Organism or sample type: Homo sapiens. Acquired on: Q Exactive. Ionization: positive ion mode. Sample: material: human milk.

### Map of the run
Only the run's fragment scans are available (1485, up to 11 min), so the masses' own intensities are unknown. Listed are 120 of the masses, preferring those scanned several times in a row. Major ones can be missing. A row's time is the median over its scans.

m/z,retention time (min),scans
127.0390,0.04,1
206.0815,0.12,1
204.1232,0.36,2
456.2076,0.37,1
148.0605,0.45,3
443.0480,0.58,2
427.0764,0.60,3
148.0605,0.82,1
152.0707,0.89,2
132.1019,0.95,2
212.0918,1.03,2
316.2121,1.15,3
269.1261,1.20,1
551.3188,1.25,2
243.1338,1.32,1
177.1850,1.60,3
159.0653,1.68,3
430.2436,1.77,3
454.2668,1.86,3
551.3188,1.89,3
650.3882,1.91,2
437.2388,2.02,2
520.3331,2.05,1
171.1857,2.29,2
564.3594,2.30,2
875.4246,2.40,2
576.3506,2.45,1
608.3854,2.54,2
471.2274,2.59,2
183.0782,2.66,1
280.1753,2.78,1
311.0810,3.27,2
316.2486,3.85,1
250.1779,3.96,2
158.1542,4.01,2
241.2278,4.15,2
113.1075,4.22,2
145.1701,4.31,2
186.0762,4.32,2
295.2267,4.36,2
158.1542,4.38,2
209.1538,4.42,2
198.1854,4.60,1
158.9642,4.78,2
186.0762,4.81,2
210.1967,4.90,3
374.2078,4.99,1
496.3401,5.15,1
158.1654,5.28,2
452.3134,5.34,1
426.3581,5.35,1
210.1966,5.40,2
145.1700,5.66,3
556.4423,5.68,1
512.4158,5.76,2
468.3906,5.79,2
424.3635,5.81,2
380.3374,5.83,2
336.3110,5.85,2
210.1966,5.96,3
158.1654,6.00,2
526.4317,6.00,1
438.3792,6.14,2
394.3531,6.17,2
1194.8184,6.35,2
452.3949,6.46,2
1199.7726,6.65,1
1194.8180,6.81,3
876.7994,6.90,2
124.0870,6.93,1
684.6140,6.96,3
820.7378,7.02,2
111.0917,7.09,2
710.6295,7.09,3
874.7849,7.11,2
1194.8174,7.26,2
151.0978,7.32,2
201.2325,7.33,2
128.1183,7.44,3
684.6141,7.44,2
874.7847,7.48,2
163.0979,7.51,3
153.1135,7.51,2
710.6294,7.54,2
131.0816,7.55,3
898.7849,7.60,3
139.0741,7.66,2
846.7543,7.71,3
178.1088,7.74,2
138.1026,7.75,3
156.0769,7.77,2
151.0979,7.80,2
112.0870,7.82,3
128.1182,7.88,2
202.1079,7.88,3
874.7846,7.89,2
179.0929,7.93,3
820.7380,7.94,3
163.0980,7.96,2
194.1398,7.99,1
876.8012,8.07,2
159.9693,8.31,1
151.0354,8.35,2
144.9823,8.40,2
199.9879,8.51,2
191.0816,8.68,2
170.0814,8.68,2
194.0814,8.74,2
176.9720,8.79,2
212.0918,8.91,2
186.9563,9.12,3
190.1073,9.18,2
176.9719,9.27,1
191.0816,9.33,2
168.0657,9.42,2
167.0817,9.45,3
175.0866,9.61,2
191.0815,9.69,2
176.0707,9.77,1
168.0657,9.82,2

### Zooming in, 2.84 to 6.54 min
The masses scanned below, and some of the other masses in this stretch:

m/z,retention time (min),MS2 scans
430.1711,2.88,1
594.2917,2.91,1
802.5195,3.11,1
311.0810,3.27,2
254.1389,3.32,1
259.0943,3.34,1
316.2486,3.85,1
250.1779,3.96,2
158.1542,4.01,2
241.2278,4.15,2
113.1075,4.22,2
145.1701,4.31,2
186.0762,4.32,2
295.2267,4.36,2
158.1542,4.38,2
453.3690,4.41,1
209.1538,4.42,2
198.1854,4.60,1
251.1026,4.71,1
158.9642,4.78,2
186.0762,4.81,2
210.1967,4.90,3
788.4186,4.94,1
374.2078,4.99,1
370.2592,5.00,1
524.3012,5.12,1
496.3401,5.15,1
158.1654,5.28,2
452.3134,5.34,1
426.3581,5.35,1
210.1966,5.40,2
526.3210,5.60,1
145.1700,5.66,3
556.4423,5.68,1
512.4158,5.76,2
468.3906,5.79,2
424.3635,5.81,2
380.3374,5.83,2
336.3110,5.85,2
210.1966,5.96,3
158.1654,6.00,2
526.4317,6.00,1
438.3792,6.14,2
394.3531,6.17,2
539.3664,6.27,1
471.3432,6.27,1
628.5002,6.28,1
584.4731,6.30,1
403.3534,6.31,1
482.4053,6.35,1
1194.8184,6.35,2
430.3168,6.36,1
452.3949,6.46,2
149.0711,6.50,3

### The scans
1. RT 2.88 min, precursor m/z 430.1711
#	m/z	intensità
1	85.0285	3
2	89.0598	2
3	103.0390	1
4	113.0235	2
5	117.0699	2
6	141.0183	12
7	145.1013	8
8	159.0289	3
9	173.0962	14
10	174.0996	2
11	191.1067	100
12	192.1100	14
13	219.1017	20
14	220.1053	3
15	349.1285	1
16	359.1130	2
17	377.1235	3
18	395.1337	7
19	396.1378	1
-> Tentatively CC(Cc1ccc(C(C)C(=O)OC2OC(C(=O)O)C(O)C(O)C2O)cc1)C(=O)O or a related isomer (C19H24O10, [M+NH4]+). Confidence 0.50.
Peaks:
- m/z 141.0183 C6H5O4+
- m/z 145.1013 C11H13+
- m/z 173.0962 C12H13O+
- m/z 191.1067 C12H15O2+
- m/z 219.1017 C13H15O3+
- m/z 395.1337 C19H23O9+ (loss of H2O + NH3)
Possible structures for C19H24O10 [M+NH4]+ (probability):
- CC(Cc1ccc(C(C)C(=O)OC2OC(C(=O)O)C(O)C(O)C2O)cc1)C(=O)O: 0.17
- none of these: 0.83

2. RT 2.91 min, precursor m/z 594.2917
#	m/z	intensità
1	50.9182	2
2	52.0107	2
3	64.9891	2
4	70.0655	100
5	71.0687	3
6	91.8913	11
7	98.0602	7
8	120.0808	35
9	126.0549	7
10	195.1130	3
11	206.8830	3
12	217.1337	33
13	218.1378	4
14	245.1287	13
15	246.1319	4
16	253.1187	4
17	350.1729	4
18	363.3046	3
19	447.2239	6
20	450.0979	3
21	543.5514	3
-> Small ions: 126.0549 C6H8NO2+, 120.0808 C8H10N+, 98.0602 C5H8NO+, 70.0655 C4H8N+. Possible markers: 120.0808 (phenylalanine immonium), 70.0655 (proline immonium).

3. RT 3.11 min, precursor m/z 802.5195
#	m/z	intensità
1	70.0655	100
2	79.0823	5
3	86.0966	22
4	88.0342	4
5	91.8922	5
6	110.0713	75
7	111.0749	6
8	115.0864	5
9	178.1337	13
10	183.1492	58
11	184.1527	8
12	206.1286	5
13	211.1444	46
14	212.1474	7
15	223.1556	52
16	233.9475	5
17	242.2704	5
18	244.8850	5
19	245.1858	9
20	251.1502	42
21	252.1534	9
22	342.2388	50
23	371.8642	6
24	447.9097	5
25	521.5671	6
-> Tentatively CC(C)CC(NC(=O)C(CC(C)C)NC(=O)C1CCCN1C(=O)C(CC(C)C)NC(=O)C1CCCN1C(=O)C(CC(C)C)NC(=O)C(N)Cc1cnc[nH]1)C(=O)O or a related isomer (C40H67N9O8, [M+H]+). Confidence 0.50.
Peaks:
- m/z 70.0655 C4H8N+
- m/z 86.0966 C5H12N+
- m/z 110.0713 C5H8N3+
- m/z 115.0864 C5H11N2O+
- m/z 178.1337 C10H16N3+
- m/z 183.1492 C10H19N2O+
- m/z 206.1286 C11H16N3O+
- m/z 211.1444 C11H19N2O2+
- m/z 223.1556 C11H19N4O+
- m/z 245.1858 C12H25N2O3+
- m/z 251.1502 C12H19N4O2+
- m/z 342.2388 C17H32N3O4+

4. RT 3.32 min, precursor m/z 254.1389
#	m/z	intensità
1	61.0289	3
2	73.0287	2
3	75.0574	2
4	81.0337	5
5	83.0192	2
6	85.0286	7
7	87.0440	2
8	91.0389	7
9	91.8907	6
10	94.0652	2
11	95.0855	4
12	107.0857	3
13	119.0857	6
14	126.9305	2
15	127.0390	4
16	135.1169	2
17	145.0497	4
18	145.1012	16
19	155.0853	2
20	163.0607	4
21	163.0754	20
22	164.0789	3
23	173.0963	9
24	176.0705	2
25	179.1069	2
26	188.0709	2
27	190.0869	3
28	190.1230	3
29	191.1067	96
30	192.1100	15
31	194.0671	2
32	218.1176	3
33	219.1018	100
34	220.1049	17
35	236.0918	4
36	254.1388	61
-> Likely Ibuprofen carboxy acid, CC(Cc1ccc(C(C)C(=O)O)cc1)C(=O)O (C13H16O4, [M+NH4]+). Confidence 0.90. Class: Phenylpropanoic acids.
Peaks:
- m/z 81.0337 C5H5O+ (loss of C8H15NO3)
- m/z 85.0286 C4H5O2+ (loss of C9H15NO2)
- m/z 91.0389 C3H7O3+ (loss of C10H13NO)
- m/z 119.0857 C9H11+ (loss of C4H9NO4)
- m/z 127.0390 C6H7O3+ (loss of C7H13NO)
- m/z 145.0497 C6H9O4+ (loss of C7H11N)
- m/z 145.1012 C11H13+ (loss of C2H7NO4)
- m/z 163.0754 C10H11O2+ (loss of C3H9NO2)
- m/z 173.0963 C12H13O+
- m/z 191.1067 C12H15O2+ (loss of CH5NO2)
- m/z 219.1018 C13H15O3+ (loss of H2O + NH3)
- m/z 254.1388 C13H20NO4+ precursor
Possible structures for C13H16O4 [M+NH4]+ (probability):
- Ibuprofen carboxy acid, CC(Cc1ccc(C(C)C(=O)O)cc1)C(=O)O: 0.90
- none of these: 0.10

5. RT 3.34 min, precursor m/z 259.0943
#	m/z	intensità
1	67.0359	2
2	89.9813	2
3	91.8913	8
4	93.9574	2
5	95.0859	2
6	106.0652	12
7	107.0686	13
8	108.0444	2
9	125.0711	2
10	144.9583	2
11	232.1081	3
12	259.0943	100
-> Appears at about the same time as scan 4, and together they fit one molecule, C13H16O4, as [M+NH4]+ there and [M+Na]+ here. The ion is then C13H16NaO4+.

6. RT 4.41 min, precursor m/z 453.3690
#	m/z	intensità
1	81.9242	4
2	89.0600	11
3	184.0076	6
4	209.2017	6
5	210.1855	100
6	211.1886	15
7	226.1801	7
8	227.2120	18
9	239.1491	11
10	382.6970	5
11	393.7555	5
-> Formula candidates: C26H49N2O4+, score 0.74. If right, neutral C26H48N2O4, [M+H]+. Assuming C26H49N2O4+: fragments: 227.2120 C13H27N2O+, 226.1801 C13H24NO2+, 210.1855 C13H24NO+, 209.2017 C13H25N2+.

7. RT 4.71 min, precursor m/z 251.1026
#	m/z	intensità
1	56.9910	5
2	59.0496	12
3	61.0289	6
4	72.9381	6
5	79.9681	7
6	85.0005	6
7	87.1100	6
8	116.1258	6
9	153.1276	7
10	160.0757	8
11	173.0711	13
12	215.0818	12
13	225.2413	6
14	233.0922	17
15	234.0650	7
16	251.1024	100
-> Ion formula probably C12H15N2O4+. Confidence 0.74.
Peaks:
- m/z 59.0496 C3H7O+ (loss of C9H8N2O3)
- m/z 61.0289 C2H5O2+ (loss of C10H10N2O2)
- m/z 160.0757 C10H10NO+ (loss of C2H5NO3)
- m/z 173.0711 C10H9N2O+ (loss of C2H6O3)
- m/z 215.0818 C12H11N2O2+ (loss of 2 H2O)
- m/z 233.0922 C12H13N2O3+ (loss of H2O)
- m/z 251.1024 C12H15N2O4+ precursor
Possible structures for C12H14N2O4 [M+H]+ (probability):
- 2-(furan-2-yl)-6-(2S,3S,4-trihydroxybutyl)pyrazine, OCC(O)C(O)Cc1cncc(-c2ccco2)n1: 0.21
- OCC(O)C(O)C(O)c1cnc2ccccc2n1: 0.15
- 2-(furan-2-yl)-5-(2S,3S,4-trihydroxybutyl)pyrazine, OCC(O)C(O)Cc1cnc(-c2ccco2)cn1: 0.12
- none of these: 0.52

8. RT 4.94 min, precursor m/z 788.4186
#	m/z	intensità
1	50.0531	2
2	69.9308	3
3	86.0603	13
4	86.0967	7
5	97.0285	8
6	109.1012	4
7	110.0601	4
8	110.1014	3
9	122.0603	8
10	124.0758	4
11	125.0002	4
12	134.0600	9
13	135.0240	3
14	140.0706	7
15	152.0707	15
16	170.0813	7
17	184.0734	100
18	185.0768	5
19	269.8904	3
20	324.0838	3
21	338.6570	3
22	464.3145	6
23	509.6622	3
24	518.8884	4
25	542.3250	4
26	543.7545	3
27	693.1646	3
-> Small ions: 170.0813 C8H12NO3+, 152.0707 C8H10NO2+, 140.0706 C7H10NO2+, 122.0603 C7H8NO+, 97.0285 C5H5O2+, 86.0967 C5H12N+, 86.0603 C4H8NO+.

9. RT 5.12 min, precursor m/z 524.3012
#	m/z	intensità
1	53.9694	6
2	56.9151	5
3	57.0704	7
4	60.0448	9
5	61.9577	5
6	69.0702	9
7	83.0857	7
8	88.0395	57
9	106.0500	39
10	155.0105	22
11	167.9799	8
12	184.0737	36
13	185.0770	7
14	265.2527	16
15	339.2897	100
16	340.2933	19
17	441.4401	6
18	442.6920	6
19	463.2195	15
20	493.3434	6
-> Small ions: 106.0500 C3H8NO3+, 88.0395 C3H6NO2+, 83.0857 C6H11+, 69.0702 C5H9+, 60.0448 C2H6NO+.

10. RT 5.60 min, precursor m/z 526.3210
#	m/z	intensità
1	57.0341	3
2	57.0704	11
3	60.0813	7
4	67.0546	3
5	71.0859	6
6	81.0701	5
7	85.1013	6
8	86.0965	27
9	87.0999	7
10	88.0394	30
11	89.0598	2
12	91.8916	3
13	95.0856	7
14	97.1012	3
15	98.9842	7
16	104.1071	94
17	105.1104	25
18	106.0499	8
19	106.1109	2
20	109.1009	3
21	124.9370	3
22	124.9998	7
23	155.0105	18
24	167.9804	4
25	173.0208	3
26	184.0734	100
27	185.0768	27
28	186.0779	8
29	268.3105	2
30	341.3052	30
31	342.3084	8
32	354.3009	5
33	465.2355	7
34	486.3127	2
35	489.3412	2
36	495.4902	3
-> Small ions: 106.0499 C3H8NO3+, 104.1071 C5H14NO+, 95.0856 C7H11+, 88.0394 C3H6NO2+, 86.0965 C5H12N+, 85.1013 C6H13+, 71.0859 C5H11+, 60.0813 C3H10N+, 57.0704 C4H9+. Possible markers: 104.1071 (choline).

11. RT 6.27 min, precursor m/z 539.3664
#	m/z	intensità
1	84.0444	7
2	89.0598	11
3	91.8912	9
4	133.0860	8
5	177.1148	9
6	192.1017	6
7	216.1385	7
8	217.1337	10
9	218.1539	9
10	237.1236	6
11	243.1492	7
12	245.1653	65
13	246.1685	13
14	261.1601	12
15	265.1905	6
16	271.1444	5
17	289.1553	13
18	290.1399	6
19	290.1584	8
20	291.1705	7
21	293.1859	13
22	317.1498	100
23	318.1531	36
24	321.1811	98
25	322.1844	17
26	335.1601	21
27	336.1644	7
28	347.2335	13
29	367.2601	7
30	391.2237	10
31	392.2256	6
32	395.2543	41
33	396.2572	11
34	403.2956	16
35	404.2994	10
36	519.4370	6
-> Small ions: 133.0860 C6H13O3+, 89.0598 C4H9O2+, 84.0444 C4H6NO+.

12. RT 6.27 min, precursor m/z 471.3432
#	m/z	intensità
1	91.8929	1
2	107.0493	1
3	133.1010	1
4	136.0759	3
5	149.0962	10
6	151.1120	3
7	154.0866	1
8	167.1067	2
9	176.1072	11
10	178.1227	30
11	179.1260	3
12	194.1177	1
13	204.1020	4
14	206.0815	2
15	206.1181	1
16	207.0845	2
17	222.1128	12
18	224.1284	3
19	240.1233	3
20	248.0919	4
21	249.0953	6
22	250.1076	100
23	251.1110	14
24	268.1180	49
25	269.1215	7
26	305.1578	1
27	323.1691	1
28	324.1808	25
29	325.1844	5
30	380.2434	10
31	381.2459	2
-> Formula candidates: C25H47N2O6+, score 0.09. Small ions: 149.0962 C10H13O+.

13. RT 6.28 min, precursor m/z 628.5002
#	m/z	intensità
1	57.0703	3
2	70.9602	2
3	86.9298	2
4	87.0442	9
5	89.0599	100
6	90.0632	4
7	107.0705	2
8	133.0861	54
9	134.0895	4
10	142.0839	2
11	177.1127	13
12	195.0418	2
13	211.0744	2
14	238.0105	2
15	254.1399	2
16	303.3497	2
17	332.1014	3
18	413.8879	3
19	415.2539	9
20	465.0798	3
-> Tentatively CCCCCCCCCCCCCCOCCOCCOCCOCCOCCOCCOCCOCCOCCO or a related isomer (C32H66O10, [M+NH4]+). Confidence 0.65. Class: Organooxygen compounds.
Peaks:
- m/z 87.0442 C4H7O2+
- m/z 89.0599 C4H9O2+
- m/z 133.0861 C6H13O3+
- m/z 177.1127 C8H17O4+
- m/z 415.2539 C18H39O10+

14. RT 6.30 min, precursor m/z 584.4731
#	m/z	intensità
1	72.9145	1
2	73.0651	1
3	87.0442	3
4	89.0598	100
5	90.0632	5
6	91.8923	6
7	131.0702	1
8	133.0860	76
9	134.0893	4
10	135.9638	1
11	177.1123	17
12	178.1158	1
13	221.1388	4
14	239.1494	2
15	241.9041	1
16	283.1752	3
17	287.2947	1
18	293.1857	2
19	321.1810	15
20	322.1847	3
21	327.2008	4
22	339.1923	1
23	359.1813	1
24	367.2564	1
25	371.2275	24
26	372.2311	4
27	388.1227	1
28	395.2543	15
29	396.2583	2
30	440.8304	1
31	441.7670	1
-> Tentatively CCCCCCCCCCCCCCOCCOCCOCCOCCOCCOCCOCCOCCO or a related isomer (C30H62O9, [M+NH4]+). Confidence 0.58. Class: Organooxygen compounds.
Peaks:
- m/z 89.0598 C4H9O2+
- m/z 133.0860 C6H13O3+
- m/z 177.1123 C8H17O4+
- m/z 221.1388 C10H21O5+
- m/z 327.2008 C14H31O8+
- m/z 371.2275 C16H35O9+

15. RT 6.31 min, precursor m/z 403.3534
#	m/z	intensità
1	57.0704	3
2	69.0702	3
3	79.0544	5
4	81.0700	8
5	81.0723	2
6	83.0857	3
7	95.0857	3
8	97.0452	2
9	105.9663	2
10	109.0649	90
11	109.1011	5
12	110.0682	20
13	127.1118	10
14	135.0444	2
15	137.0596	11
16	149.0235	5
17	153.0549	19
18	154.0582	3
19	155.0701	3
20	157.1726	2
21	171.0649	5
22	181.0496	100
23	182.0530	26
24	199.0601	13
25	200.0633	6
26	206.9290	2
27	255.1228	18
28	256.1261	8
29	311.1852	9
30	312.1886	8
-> Small ions: 153.0549 C8H9O3+, 127.1118 C8H15O+, 109.0649 C7H9O+, 81.0700 C6H9+, 79.0544 C6H7+.

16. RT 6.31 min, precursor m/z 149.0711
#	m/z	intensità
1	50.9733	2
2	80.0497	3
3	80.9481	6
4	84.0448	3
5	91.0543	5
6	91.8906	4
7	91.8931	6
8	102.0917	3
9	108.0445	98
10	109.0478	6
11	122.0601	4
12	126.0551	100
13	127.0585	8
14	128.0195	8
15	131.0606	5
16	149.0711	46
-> Composition C8H9N2O+; not identified further.

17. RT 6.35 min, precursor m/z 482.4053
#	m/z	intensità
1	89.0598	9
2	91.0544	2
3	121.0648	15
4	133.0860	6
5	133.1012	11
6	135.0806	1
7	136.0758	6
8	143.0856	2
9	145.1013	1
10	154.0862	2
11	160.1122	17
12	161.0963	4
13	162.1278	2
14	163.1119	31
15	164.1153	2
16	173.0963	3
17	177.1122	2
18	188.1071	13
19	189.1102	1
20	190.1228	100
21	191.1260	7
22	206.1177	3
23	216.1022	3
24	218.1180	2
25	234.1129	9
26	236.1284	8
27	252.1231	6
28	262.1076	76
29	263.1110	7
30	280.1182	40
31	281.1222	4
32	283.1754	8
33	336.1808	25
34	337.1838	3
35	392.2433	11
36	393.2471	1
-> Composition C25H56NO7+; not identified further. Confidence 0.97. Class: Organooxygen compounds. A better scan would help confirm this.
Peaks:
- m/z 121.0648 C8H9O+
- m/z 133.1012 C10H13+
- m/z 160.1122 C11H14N+
- m/z 161.0963 C11H13O+
- m/z 163.1119 C11H15O+
- m/z 190.1228 C12H16NO+
- m/z 283.1754 C12H27O7+ (loss of C13H29N)

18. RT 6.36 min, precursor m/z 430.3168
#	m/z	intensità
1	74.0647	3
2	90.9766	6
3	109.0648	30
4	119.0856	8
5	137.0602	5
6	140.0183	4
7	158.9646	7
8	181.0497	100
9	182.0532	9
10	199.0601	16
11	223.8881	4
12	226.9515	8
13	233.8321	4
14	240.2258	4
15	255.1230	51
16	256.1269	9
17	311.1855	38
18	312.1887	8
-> Small ions: 137.0602 C8H9O2+, 119.0856 C9H11+, 109.0648 C7H9O+.

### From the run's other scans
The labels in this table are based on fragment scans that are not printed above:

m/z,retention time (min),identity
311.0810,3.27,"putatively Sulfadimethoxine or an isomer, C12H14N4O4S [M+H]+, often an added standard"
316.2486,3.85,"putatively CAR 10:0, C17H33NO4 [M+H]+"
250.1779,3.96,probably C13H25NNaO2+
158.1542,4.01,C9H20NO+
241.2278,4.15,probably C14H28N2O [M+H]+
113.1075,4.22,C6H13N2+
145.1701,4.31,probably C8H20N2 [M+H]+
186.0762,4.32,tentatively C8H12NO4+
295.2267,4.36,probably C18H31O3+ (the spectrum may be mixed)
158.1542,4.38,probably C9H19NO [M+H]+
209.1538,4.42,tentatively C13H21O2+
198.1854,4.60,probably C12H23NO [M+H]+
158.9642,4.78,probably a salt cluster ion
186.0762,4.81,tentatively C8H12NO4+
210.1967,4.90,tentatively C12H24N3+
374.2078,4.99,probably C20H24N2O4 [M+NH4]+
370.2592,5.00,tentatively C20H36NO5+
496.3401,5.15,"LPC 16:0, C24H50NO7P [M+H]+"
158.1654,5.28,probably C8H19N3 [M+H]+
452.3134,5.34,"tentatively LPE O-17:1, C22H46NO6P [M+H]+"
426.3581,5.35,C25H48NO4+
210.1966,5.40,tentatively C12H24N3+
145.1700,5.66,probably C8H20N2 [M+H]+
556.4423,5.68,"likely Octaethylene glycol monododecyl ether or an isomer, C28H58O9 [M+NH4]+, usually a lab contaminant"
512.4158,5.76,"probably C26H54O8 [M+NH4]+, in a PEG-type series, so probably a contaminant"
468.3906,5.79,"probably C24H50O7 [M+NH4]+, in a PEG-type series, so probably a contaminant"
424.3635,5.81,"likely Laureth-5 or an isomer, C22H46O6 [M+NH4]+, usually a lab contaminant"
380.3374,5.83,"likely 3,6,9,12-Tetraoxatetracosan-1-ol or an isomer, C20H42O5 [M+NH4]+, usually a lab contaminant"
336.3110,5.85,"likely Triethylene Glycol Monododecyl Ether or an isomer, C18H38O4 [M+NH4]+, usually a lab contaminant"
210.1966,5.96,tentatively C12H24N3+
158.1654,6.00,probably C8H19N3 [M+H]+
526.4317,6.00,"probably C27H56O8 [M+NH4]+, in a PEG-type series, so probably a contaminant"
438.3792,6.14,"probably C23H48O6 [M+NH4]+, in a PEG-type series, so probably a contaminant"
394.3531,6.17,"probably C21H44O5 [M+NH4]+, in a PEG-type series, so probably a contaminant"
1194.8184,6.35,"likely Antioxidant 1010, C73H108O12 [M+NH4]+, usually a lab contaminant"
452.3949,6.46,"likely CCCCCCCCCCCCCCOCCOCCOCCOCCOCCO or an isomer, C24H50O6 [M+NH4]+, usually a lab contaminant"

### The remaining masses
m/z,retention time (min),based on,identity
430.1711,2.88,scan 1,"tentatively CC(Cc1ccc(C(C)C(=O)OC2OC(C(=O)O)C(O)C(O)C2O)cc1)C(=O)O or an isomer, C19H24O10 [M+NH4]+"
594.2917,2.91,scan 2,no label
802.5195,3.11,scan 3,"tentatively CC(C)CC(NC(=O)C(CC(C)C)NC(=O)C1CCCN1C(=O)C(CC(C)C)NC(=O)C1CCCN1C(=O)C(CC(C)C)NC(=O)C(N)Cc1cnc[nH]1)C(=O)O or an isomer, C40H67N9O8 [M+H]+"
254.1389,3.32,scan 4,"likely Ibuprofen carboxy acid, C13H16O4 [M+NH4]+"
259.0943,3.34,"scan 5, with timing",probably [M+Na]+ of the molecule that gives 254.1389 (likely Ibuprofen carboxy acid)
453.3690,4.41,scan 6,no label
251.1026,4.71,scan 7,tentatively C12H15N2O4+
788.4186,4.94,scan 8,no label
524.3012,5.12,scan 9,no label
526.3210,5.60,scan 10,no label
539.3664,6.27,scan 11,no label
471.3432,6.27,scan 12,no label
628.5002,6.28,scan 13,"tentatively CCCCCCCCCCCCCCOCCOCCOCCOCCOCCOCCOCCOCCOCCO or an isomer, C32H66O10 [M+NH4]+, usually a lab contaminant"
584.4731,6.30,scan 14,"tentatively CCCCCCCCCCCCCCOCCOCCOCCOCCOCCOCCOCCOCCO or an isomer, C30H62O9 [M+NH4]+, usually a lab contaminant"
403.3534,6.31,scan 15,no label
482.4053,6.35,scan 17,"probably C25H56NO7+, in a PEG-type series, so probably a contaminant"
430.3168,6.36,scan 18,no label
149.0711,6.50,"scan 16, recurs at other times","probably C8H9N2O+ (perhaps background, or a peak's tail)"

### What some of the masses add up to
- At 3.32 min, 2 masses probably come from one molecule, likely Ibuprofen carboxy acid (C13H16O4): 254.1389 [M+NH4]+ and 259.0943 [M+Na]+.